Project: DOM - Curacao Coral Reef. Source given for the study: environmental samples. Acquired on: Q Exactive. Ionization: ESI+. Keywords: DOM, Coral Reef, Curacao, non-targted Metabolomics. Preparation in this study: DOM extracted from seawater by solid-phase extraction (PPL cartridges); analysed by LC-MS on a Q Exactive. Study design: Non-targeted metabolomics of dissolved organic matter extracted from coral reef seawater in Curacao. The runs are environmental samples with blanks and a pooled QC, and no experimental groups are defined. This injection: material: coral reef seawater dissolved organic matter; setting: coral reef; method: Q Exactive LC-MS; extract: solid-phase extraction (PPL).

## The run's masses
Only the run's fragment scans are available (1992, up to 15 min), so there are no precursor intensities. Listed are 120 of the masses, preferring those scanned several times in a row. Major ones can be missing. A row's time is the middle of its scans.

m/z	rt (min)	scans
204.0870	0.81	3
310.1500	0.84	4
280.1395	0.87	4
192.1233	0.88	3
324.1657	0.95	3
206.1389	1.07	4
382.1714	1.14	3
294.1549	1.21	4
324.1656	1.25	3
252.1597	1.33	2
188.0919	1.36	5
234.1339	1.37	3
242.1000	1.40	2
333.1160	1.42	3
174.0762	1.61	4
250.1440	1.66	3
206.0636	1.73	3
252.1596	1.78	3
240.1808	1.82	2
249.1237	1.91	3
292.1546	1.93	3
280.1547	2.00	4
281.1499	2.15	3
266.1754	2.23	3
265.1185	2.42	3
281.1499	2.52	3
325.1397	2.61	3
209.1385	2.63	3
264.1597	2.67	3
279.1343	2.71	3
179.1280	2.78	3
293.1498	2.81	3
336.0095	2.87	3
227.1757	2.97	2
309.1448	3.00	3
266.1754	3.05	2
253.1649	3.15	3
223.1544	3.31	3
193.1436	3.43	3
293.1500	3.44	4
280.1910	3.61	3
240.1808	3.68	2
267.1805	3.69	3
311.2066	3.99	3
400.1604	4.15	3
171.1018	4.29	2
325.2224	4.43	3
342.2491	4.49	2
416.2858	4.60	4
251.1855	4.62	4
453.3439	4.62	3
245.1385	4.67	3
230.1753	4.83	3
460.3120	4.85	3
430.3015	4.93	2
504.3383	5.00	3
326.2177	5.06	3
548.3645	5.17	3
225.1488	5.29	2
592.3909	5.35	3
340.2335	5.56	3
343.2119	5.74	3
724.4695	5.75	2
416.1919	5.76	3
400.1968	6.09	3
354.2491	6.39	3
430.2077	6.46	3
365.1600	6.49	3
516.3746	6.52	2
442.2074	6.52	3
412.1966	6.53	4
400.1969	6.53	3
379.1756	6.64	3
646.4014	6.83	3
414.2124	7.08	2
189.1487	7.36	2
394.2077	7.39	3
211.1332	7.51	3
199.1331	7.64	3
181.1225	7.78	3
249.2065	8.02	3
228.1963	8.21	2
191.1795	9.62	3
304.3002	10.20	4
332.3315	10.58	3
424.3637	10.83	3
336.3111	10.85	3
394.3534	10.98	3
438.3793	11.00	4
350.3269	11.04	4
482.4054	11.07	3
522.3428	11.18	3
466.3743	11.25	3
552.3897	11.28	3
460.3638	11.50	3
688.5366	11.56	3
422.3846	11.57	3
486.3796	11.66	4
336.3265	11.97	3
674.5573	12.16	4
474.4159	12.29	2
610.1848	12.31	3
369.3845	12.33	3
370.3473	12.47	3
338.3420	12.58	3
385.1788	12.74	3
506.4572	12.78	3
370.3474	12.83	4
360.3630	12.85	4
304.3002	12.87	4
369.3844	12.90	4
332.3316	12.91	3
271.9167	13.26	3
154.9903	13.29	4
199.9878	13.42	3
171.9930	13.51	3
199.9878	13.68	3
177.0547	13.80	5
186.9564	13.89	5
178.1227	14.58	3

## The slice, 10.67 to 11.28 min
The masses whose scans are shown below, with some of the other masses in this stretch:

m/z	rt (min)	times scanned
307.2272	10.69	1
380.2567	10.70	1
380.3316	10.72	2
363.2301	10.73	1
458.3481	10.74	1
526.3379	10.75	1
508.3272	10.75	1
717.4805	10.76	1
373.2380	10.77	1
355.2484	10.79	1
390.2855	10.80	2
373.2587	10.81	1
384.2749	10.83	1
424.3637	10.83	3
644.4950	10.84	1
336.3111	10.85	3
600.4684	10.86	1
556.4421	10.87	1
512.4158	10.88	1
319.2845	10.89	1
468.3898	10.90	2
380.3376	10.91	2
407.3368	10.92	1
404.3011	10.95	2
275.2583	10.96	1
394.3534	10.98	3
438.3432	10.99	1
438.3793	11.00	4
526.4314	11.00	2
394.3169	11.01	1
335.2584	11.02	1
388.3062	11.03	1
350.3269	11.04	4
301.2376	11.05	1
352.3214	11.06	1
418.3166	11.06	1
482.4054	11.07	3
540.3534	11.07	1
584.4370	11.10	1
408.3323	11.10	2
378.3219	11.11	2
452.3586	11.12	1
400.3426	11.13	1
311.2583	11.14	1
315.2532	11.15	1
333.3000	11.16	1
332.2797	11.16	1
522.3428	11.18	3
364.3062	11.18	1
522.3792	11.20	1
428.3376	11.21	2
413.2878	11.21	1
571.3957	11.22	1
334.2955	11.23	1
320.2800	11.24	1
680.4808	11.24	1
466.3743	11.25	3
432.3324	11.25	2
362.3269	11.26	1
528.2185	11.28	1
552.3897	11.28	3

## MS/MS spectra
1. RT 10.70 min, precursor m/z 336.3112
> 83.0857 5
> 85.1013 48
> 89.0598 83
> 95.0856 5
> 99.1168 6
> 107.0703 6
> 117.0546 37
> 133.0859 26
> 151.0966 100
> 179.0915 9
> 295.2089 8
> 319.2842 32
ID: Likely Triethylene Glycol Monododecyl Ether, CCCCCCCCCCCCOCCOCCOCCO or a close isomer (C18H38O4, [M+NH4]+). (p = 0.70). Likely class: Organooxygen compounds.
Fragment ions: 83.0857: C6H11+ | 85.1013: C6H13+ | 95.0856: C7H11+ | 99.1168: C7H15+ | 107.0703: C4H11O3+ | 117.0546: C5H9O3+ | 151.0966: C6H15O4+ | 319.2842: C18H39O4+ (NH3 lost)

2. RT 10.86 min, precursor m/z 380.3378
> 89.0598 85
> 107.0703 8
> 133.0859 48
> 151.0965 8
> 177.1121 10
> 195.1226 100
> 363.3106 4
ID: Low-mass fragments fit 151.0965 C6H15O4+, 133.0859 C6H13O3+, 107.0703 C4H11O3+, 89.0598 C4H9O2+. Commonly read as 133.0859 (polyethylene glycol unit), 89.0598 (polyethylene glycol unit), though other structures fit.

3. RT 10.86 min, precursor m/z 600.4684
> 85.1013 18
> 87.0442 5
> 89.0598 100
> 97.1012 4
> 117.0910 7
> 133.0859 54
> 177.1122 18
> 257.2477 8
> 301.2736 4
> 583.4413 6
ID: Tentatively CCCCCCCCCCOCC(C)OCC(C)OCCOCCOCCOCCOCCOCCOCCO or a related isomer (C30H62O10, [M+NH4]+). (p = 0.50). Likely class: Organooxygen compounds.
Fragment ions: 85.1013: C6H13+ | 87.0442: C4H7O2+ | 89.0598: C4H9O2+ | 97.1012: C7H13+ | 117.0910: C6H13O2+ | 133.0859: C6H13O3+ | 177.1122: C8H17O4+ | 257.2477: C16H33O2+ | 301.2736: C18H37O3+ | 583.4413: C30H63O10+ (NH3 lost)

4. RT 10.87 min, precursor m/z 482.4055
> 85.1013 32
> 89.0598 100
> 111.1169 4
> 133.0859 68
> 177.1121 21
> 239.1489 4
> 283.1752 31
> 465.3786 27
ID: Likely formula C25H52O7 ([M+NH4]+, ion C25H56NO7+). (p = 0.99). Likely class: Organooxygen compounds.
Fragment ions: 85.1013: C6H13+ | 111.1169: C8H15+ | 239.1489: C10H23O6+ | 283.1752: C12H27O7+ | 465.3786: C25H53O7+ (NH3 lost)

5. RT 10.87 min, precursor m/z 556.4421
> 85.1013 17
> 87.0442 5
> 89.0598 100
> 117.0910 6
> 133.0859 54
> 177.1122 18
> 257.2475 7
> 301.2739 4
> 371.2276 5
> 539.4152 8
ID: Tentatively Octaethylene glycol monododecyl ether, CCCCCCCCCCCCOCCOCCOCCOCCOCCOCCOCCOCCO or a related isomer (C28H58O9, [M+NH4]+). (p = 0.58). Likely class: Organooxygen compounds.
Fragment ions: 85.1013: C6H13+ | 87.0442: C4H7O2+ | 89.0598: C4H9O2+ | 117.0910: C6H13O2+ | 133.0859: C6H13O3+ | 177.1122: C8H17O4+ | 257.2475: C16H33O2+ | 301.2739: C18H37O3+ | 371.2276: C16H35O9+ | 539.4152: C28H59O9+ (NH3 lost)

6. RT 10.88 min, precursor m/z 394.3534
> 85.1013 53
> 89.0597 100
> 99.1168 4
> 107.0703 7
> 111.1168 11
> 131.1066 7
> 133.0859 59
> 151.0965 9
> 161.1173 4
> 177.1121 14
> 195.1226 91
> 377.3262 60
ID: Losses from the precursor: NH3 to 377.3262. Low-mass fragments fit 151.0965 C6H15O4+, 133.0859 C6H13O3+, 131.1066 C7H15O2+, 111.1168 C8H15+, 107.0703 C4H11O3+, 89.0597 C4H9O2+, 85.1013 C6H13+. Commonly read as 133.0859 (polyethylene glycol unit), 89.0597 (polyethylene glycol unit), though other structures fit.

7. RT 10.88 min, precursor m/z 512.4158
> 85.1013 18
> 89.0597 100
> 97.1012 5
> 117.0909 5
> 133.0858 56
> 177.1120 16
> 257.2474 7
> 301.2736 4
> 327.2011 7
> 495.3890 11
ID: Tentatively Dodecylheptaglycol, CCCCCCCCCCCCOCCOCCOCCOCCOCCOCCOCCO or a related isomer (C26H54O8, [M+NH4]+). (p = 0.56). Likely class: Organooxygen compounds.
Fragment ions: 85.1013: C6H13+ | 89.0597: C4H9O2+ | 97.1012: C7H13+ | 117.0909: C6H13O2+ | 133.0858: C6H13O3+ | 177.1120: C8H17O4+ | 257.2474: C16H33O2+ | 327.2011: C14H31O8+ | 495.3890: C26H55O8+ (NH3 lost)

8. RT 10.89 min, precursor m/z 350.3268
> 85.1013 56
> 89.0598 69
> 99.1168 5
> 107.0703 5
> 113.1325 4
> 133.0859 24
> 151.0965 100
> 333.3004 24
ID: Tentatively 2-[2-(2-tridecoxyethoxy)ethoxy]ethanol, CCCCCCCCCCCCCOCCOCCOCCO or a related isomer (C19H40O4, [M+NH4]+). (p = 0.57). Likely class: Organooxygen compounds.
Fragment ions: 85.1013: C6H13+ | 99.1168: C7H15+ | 107.0703: C4H11O3+ | 113.1325: C8H17+ | 151.0965: C6H15O4+ | 333.3004: C19H41O4+ (NH3 lost)

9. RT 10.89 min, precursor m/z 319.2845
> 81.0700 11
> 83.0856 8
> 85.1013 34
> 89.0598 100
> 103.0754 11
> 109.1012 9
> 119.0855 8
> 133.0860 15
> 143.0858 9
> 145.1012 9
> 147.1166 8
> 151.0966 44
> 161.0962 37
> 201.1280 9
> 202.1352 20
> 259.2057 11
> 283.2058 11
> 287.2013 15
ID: Comes out with scan 1, and the two masses fit one molecule, C18H38O4, as [M+NH4]+ there and [M+H]+ here. Tentatively Triethylene Glycol Monododecyl Ether, CCCCCCCCCCCCOCCOCCOCCO or a related isomer (C18H38O4, [M+H]+). A better scan would help confirm this. (p = 0.51).
Fragment ions: 81.0700: C6H9+ | 83.0856: C6H11+ | 85.1013: C6H13+ | 103.0754: C5H11O2+ | 109.1012: C8H13+ | 119.0855: C9H11+ | 147.1166: C11H15+ | 151.0966: C6H15O4+

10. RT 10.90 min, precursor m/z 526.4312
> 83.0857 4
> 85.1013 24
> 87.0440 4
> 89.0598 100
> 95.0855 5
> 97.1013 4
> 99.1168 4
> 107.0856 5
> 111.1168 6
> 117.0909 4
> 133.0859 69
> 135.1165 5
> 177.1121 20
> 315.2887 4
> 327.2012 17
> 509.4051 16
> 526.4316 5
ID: Likely formula C27H56O8 ([M+NH4]+, ion C27H60NO8+). (p = 0.94). Likely class: Organooxygen compounds.
Fragment ions: 83.0857: C6H11+ | 85.1013: C6H13+ | 87.0440: C4H7O2+ | 95.0855: C7H11+ | 97.1013: C7H13+ | 99.1168: C7H15+ | 107.0856: C8H11+ | 111.1168: C8H15+ | 117.0909: C6H13O2+ | 135.1165: C10H15+ | 327.2012: C14H31O8+ | 509.4051: C27H57O8+ (NH3 lost) | 526.4316: C27H60NO8+ (precursor)
Candidates for C27H56O8 [M+NH4]+, with the chance of each: CCCCCCCCCCCCCOCCOCCOCCOCCOCCOCCOCCO (19%) | CCCCCCCCCCCC(C)OCCOCCOCCOCCOCCOCCOCCO (in silico) (10%) | something else (71%)

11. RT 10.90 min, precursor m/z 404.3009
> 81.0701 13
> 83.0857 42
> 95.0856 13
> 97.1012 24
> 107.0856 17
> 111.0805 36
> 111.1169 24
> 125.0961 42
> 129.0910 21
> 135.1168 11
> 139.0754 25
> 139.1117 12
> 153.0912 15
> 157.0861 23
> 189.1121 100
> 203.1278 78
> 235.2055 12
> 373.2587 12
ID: Likely formula C21H38O6 ([M+NH4]+, ion C21H42NO6+). (p = 0.88).
Fragment ions: 81.0701: C6H9+ | 83.0857: C6H11+ | 95.0856: C7H11+ | 97.1012: C7H13+ | 107.0856: C8H11+ | 111.0805: C7H11O+ | 111.1169: C8H15+ | 125.0961: C8H13O+ | 129.0910: C7H13O2+ | 135.1168: C10H15+ | 139.0754: C8H11O2+ | 139.1117: C9H15O+ | 153.0912: C9H13O2+ | 157.0861: C8H13O3+ | 189.1121: C9H17O4+ | 203.1278: C10H19O4+ | 373.2587: C20H37O6+ (CH5N lost)

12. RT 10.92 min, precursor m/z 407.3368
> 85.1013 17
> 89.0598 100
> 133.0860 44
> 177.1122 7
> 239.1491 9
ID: Level 2: Laureth-5 | C22H46O6 | [M+H]+ | CCCCCCCCCCCCOCCOCCOCCOCCOCCO Chain isomers are possible. Class: Organooxygen compounds.
Fragment ions: 85.1013: C6H13+ | 239.1491: C10H23O6+

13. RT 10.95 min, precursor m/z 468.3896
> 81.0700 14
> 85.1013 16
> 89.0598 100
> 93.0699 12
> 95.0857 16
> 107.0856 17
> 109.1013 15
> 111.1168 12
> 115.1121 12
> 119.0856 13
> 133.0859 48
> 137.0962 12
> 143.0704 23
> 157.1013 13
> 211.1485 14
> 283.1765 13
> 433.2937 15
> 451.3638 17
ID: Likely formula C24H50O7 ([M+NH4]+, ion C24H54NO7+). (p = 0.92). Likely class: Organooxygen compounds. A better scan would help confirm this.
Fragment ions: 81.0700: C6H9+ | 85.1013: C6H13+ | 93.0699: C7H9+ | 95.0857: C7H11+ | 107.0856: C8H11+ | 109.1013: C8H13+ | 111.1168: C8H15+ | 115.1121: C7H15O+ | 119.0856: C9H11+ | 137.0962: C9H13O+ | 143.0704: C7H11O3+ | 157.1013: C12H13+ | 211.1485: C16H19+ | 451.3638: C24H51O7+ (NH3 lost)
Candidates for C24H50O7 [M+NH4]+, with the chance of each: CCCCCCCCCCOCC(C)OCC(C)OCCOCCOCCOCCO (in silico) (13%) | something else (87%)

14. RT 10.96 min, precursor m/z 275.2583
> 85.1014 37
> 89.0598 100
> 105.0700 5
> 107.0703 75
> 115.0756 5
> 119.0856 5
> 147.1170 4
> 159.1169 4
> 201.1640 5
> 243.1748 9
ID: Likely 2-(2-dodecoxyethoxy)ethanol, CCCCCCCCCCCCOCCOCCO or a close isomer (C16H34O3, [M+H]+). (p = 0.73). Likely class: Organooxygen compounds.
Fragment ions: 85.1014: C6H13+ | 107.0703: C4H11O3+ | 115.0756: C6H11O2+

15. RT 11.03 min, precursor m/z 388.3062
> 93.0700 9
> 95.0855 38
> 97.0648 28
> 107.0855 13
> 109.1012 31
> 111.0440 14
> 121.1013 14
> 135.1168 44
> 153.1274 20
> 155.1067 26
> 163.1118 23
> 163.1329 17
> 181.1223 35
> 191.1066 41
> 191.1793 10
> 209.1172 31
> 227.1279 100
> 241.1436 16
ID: Ion formula probably C21H42NO5+. A better scan would help confirm this. (p = 0.80).
Fragment ions: 93.0700: C7H9+ | 95.0855: C7H11+ | 97.0648: C6H9O+ | 107.0855: C8H11+ | 109.1012: C8H13+ | 111.0440: C6H7O2+ | 121.1013: C9H13+ | 135.1168: C10H15+ | 153.1274: C10H17O+ | 155.1067: C9H15O2+ | 163.1118: C11H15O+ | 163.1329: C8H19O3+ | 181.1223: C11H17O2+ | 191.1066: C12H15O2+ | 191.1793: C14H23+ | 209.1172: C12H17O3+

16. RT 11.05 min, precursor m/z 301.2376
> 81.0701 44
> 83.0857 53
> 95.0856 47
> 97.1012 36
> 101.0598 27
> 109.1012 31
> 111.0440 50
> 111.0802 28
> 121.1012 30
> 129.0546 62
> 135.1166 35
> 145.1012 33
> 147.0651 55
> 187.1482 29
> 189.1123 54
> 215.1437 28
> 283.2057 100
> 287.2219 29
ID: Likely formula C17H32O4 ([M+H]+, ion C17H33O4+). (p = 0.92). Likely class: Fatty Acyls.
Fragment ions: 81.0701: C6H9+ | 83.0857: C6H11+ | 95.0856: C7H11+ | 97.1012: C7H13+ | 101.0598: C5H9O2+ | 109.1012: C8H13+ | 111.0440: C6H7O2+ | 111.0802: C7H11O+ | 121.1012: C9H13+ | 129.0546: C6H9O3+ | 135.1166: C10H15+ | 145.1012: C11H13+ | 147.0651: C6H11O4+ | 187.1482: C14H19+ | 189.1123: C9H17O4+ | 287.2219: C16H31O4+ (CH2 lost)

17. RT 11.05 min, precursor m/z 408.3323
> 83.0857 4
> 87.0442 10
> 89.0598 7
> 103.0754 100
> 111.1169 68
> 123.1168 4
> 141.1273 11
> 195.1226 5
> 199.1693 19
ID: Ion formula probably C21H46NO6+. (p = 0.67).
Fragment ions: 83.0857: C6H11+ | 87.0442: C4H7O2+ | 103.0754: C5H11O2+ | 111.1169: C8H15+ | 123.1168: C9H15+ | 141.1273: C9H17O+ | 195.1226: C8H19O5+ | 199.1693: C12H23O2+

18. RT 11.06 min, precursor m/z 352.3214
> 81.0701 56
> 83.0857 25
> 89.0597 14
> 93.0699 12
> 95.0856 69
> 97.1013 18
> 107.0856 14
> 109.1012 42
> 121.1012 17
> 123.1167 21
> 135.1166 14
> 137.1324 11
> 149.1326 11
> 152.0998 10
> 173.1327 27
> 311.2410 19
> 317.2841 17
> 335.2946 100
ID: Tentatively the lipid FA 22:3 (C22H38O2, [M+NH4]+). (p = 0.54).
Fragment ions: 81.0701: C6H9+ | 83.0857: C6H11+ | 93.0699: C7H9+ | 95.0856: C7H11+ | 97.1013: C7H13+ | 107.0856: C8H11+ | 109.1012: C8H13+ | 121.1012: C9H13+ | 123.1167: C9H15+ | 135.1166: C10H15+ | 137.1324: C10H17+ | 149.1326: C11H17+ | 173.1327: C13H17+ | 317.2841: C22H37O+ (H2O + NH3 lost) | 335.2946: C22H39O2+ (NH3 lost)

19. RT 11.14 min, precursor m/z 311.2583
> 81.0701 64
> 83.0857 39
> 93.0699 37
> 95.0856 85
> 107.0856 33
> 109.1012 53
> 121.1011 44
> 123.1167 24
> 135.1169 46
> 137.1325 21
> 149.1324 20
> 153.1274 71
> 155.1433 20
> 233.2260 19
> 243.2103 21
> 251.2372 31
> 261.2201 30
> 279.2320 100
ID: The ion is C19H35O3+. Possibly formed in the source. (p = 1.00).
Fragment ions: 81.0701: C6H9+ | 83.0857: C6H11+ | 93.0699: C7H9+ | 95.0856: C7H11+ | 107.0856: C8H11+ | 109.1012: C8H13+ | 121.1011: C9H13+ | 123.1167: C9H15+ | 135.1169: C10H15+ | 137.1325: C10H17+ | 149.1324: C11H17+ | 153.1274: C10H17O+ | 155.1433: C10H19O+ | 233.2260: C17H29+ (C2H6O3 lost) | 243.2103: C18H27+ | 251.2372: C17H31O+ (C2H4O2 lost) | 279.2320: C18H31O2+ (CH4O lost)

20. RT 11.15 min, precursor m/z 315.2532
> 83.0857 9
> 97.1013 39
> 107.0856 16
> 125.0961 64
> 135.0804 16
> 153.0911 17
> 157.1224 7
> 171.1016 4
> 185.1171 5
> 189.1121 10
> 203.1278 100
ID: Likely formula C18H34O4 ([M+H]+, ion C18H35O4+). (p = 0.99). Likely class: Fatty Acyls.
Fragment ions: 83.0857: C6H11+ | 97.1013: C7H13+ | 107.0856: C8H11+ | 125.0961: C8H13O+ | 135.0804: C9H11O+ | 153.0911: C9H13O2+ | 157.1224: C9H17O2+ | 171.1016: C9H15O3+ | 185.1171: C10H17O3+ | 189.1121: C9H17O4+ | 203.1278: C10H19O4+

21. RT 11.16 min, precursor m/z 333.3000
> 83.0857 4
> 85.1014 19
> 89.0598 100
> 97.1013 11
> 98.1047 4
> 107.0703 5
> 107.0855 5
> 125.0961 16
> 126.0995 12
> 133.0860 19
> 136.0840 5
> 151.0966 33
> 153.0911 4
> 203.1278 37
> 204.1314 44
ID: Likely formula C19H40O4 ([M+H]+, ion C19H41O4+). (p = 0.93). Likely class: Organooxygen compounds.
Fragment ions: 83.0857: C6H11+ | 85.1014: C6H13+ | 97.1013: C7H13+ | 107.0703: C4H11O3+ | 107.0855: C8H11+ | 125.0961: C8H13O+ | 151.0966: C6H15O4+
Candidates for C19H40O4 [M+H]+, with the chance of each: 2-[2-(2-tridecoxyethoxy)ethoxy]ethanol, CCCCCCCCCCCCCOCCOCCOCCO (45%) | 2-[2-[2-(2-pentyloctoxy)ethoxy]ethoxy]ethanol, CCCCCCC(CCCCC)COCCOCCOCCO (4%) | 2-[2-(2-tridecan-6-yloxyethoxy)ethoxy]ethanol, CCCCCCCC(CCCCC)OCCOCCOCCO (3%) | 2-[2-(2-tridecan-2-yloxyethoxy)ethoxy]ethanol, CCCCCCCCCCCC(C)OCCOCCOCCO (3%) | something else (45%)

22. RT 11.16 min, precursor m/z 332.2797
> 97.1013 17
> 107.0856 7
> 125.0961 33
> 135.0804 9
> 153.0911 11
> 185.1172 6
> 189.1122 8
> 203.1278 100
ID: Elutes with scan 20, and together they fit one molecule, C18H34O4, as [M+H]+ there and [M+NH4]+ here. The ion is then C18H38NO4+.
Fragment ions: 97.1013: C7H13+ | 107.0856: C8H11+ | 125.0961: C8H13O+ | 135.0804: C9H11O+ | 153.0911: C9H13O2+ | 189.1122: C9H17O4+ | 203.1278: C10H19O4+

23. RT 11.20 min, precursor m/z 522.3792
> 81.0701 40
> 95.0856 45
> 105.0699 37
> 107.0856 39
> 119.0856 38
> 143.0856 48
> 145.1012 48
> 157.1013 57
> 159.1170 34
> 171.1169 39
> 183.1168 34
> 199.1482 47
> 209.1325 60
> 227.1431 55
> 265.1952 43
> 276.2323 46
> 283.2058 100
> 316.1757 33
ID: The ion is C30H52NO6+. (p = 1.00).
Fragment ions: 81.0701: C6H9+ | 95.0856: C7H11+ | 105.0699: C8H9+ | 107.0856: C8H11+ | 119.0856: C9H11+ | 143.0856: C11H11+ | 145.1012: C11H13+ | 157.1013: C12H13+ | 159.1170: C12H15+ | 171.1169: C13H15+ | 183.1168: C14H15+ | 199.1482: C15H19+ | 209.1325: C16H17+ | 227.1431: C16H19O+ | 265.1952: C20H25+ | 276.2323: C18H30NO+ | 283.2058: C20H27O+ | 316.1757: C15H26NO6+

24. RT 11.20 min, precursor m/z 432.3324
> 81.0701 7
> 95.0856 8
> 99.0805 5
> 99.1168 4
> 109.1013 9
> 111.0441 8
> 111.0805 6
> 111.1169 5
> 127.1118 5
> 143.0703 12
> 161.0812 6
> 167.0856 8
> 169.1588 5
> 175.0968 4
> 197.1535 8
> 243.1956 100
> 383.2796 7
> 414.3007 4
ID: The ion is C23H46NO6+. (p = 0.96).
Fragment ions: 81.0701: C6H9+ | 95.0856: C7H11+ | 99.0805: C6H11O+ | 99.1168: C7H15+ | 109.1013: C8H13+ | 111.0441: C6H7O2+ | 111.0805: C7H11O+ | 111.1169: C8H15+ | 127.1118: C8H15O+ | 143.0703: C7H11O3+ | 161.0812: C7H13O4+ | 167.0856: C13H11+ | 169.1588: C11H21O+ | 175.0968: C8H15O4+ | 197.1535: C12H21O2+ | 243.1956: C14H27O3+ | 383.2796: C22H39O5+

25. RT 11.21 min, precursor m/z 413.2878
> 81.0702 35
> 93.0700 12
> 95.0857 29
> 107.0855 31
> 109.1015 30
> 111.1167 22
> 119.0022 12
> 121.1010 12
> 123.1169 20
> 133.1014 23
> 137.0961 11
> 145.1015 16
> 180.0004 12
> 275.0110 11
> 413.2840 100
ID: Ion formula probably C21H42NaO6+. Another ion of the same compound would help confirm this. (p = 0.77).
Fragment ions: 81.0702: C6H9+ | 93.0700: C7H9+ | 95.0857: C7H11+ | 107.0855: C8H11+ | 109.1015: C8H13+ | 111.1167: C8H15+ | 121.1010: C9H13+ | 123.1169: C9H15+ | 133.1014: C10H13+ | 137.0961: C9H13O+ | 145.1015: C11H13+ | 413.2840: C21H42NaO6+ (precursor)

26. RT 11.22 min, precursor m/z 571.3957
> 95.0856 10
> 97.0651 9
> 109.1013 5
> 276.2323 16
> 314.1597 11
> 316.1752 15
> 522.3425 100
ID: Likely formula C30H51NO8 ([M+NH4]+, ion C30H55N2O8+). (p = 0.91). Likely class: Peptidomimetics.
Fragment ions: 95.0856: C7H11+ | 97.0651: C6H9O+ | 109.1013: C8H13+ | 276.2323: C18H30NO+ | 314.1597: C15H24NO6+ | 316.1752: C15H26NO6+ | 522.3425: C29H48NO7+

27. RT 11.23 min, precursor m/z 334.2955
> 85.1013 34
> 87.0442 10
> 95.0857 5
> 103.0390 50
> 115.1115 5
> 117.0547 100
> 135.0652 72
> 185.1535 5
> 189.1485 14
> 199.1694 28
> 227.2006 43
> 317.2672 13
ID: Likely formula C18H36O4 ([M+NH4]+, ion C18H40NO4+). (p = 0.92).
Fragment ions: 85.1013: C6H13+ | 87.0442: C4H7O2+ | 95.0857: C7H11+ | 103.0390: C4H7O3+ | 115.1115: C7H15O+ | 117.0547: C5H9O3+ | 135.0652: C5H11O4+ | 189.1485: C10H21O3+

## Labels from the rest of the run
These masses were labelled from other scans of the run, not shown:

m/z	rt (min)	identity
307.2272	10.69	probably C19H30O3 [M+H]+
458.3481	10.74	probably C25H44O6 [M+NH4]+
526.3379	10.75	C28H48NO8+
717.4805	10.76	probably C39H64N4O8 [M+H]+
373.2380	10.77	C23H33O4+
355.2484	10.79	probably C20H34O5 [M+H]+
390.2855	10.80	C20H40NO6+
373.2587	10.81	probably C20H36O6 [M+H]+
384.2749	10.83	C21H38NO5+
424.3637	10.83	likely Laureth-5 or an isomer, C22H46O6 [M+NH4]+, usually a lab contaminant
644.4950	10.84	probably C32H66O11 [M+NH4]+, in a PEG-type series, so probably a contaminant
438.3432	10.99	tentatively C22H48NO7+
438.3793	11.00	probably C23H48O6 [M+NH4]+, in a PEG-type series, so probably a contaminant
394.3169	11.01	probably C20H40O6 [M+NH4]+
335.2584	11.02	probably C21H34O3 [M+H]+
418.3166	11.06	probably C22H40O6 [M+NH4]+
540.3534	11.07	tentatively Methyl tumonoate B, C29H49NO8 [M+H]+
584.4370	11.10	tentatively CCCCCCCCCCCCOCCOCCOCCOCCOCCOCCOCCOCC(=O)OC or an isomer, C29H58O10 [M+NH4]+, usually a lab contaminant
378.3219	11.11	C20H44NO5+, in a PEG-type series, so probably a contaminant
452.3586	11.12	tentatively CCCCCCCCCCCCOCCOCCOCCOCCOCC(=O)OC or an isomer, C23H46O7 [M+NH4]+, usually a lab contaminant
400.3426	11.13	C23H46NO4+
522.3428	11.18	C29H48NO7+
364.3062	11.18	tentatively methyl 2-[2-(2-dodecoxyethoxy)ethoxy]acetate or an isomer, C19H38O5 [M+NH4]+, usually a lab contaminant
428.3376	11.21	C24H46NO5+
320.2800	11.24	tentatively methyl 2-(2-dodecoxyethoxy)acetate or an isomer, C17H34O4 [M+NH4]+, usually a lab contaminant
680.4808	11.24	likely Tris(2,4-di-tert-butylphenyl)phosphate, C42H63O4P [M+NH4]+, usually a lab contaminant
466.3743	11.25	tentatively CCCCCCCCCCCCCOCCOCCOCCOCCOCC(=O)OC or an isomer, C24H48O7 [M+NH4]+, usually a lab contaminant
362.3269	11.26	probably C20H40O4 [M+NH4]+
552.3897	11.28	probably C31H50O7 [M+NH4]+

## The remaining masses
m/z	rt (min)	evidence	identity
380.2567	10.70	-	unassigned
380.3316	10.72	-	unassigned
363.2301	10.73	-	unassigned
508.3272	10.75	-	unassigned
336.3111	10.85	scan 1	likely Triethylene Glycol Monododecyl Ether or an isomer, C18H38O4 [M+NH4]+, usually a lab contaminant
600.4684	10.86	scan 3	tentatively CCCCCCCCCCOCC(C)OCC(C)OCCOCCOCCOCCOCCOCCOCCO or an isomer, C30H62O10 [M+NH4]+, usually a lab contaminant
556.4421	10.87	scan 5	tentatively Octaethylene glycol monododecyl ether or an isomer, C28H58O9 [M+NH4]+, usually a lab contaminant
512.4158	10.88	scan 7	tentatively Dodecylheptaglycol or an isomer, C26H54O8 [M+NH4]+, usually a lab contaminant
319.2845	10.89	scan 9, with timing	probably [M+H]+ of the molecule that gives 336.3111 (likely Triethylene Glycol Monododecyl Ether or an isomer), usually a lab contaminant
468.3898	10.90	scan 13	probably C24H50O7 [M+NH4]+, in a PEG-type series, so probably a contaminant
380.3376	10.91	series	probably a PEG-type polymer or detergent, in a series with steps of C2H4O
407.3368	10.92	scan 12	putatively Laureth-5 or an isomer, C22H46O6 [M+H]+, usually a lab contaminant
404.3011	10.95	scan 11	probably C21H38O6 [M+NH4]+
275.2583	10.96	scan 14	likely 2-(2-dodecoxyethoxy)ethanol or an isomer, C16H34O3 [M+H]+, usually a lab contaminant
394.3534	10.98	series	probably a PEG-type polymer or detergent, in a series with steps of C2H4O
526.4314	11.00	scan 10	probably C27H56O8 [M+NH4]+, in a PEG-type series, so probably a contaminant
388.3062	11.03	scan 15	tentatively C21H42NO5+
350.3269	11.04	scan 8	tentatively 2-[2-(2-tridecoxyethoxy)ethoxy]ethanol or an isomer, C19H40O4 [M+NH4]+, usually a lab contaminant
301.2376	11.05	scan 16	probably C17H32O4 [M+H]+
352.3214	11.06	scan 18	tentatively FA 22:3, C22H38O2 [M+NH4]+
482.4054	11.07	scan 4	probably C25H52O7 [M+NH4]+, in a PEG-type series, so probably a contaminant
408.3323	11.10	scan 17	tentatively C21H46NO6+, in a PEG-type series, so probably a contaminant
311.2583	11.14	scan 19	C19H35O3+
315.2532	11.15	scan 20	probably C18H34O4 [M+H]+
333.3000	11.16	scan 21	probably C19H40O4 [M+H]+
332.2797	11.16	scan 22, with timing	probably [M+NH4]+ of the molecule that gives 315.2532 (C18H34O4)
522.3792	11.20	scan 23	C30H52NO6+
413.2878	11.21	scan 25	tentatively C21H42NaO6+
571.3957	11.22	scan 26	probably C30H51NO8 [M+NH4]+
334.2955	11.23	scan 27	probably C18H36O4 [M+NH4]+, in a PEG-type series, so probably a contaminant
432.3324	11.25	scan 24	C23H46NO6+
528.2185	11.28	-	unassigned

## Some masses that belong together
- At 10.85 min, 2 masses probably come from one molecule, likely Triethylene Glycol Monododecyl Ether or an isomer (C18H38O4), usually a lab contaminant: 336.3111 [M+NH4]+ and 319.2845 [M+H]+.
- At 11.15 min, 2 masses probably come from one molecule, C18H34O4: 315.2532 [M+H]+ and 332.2797 [M+NH4]+.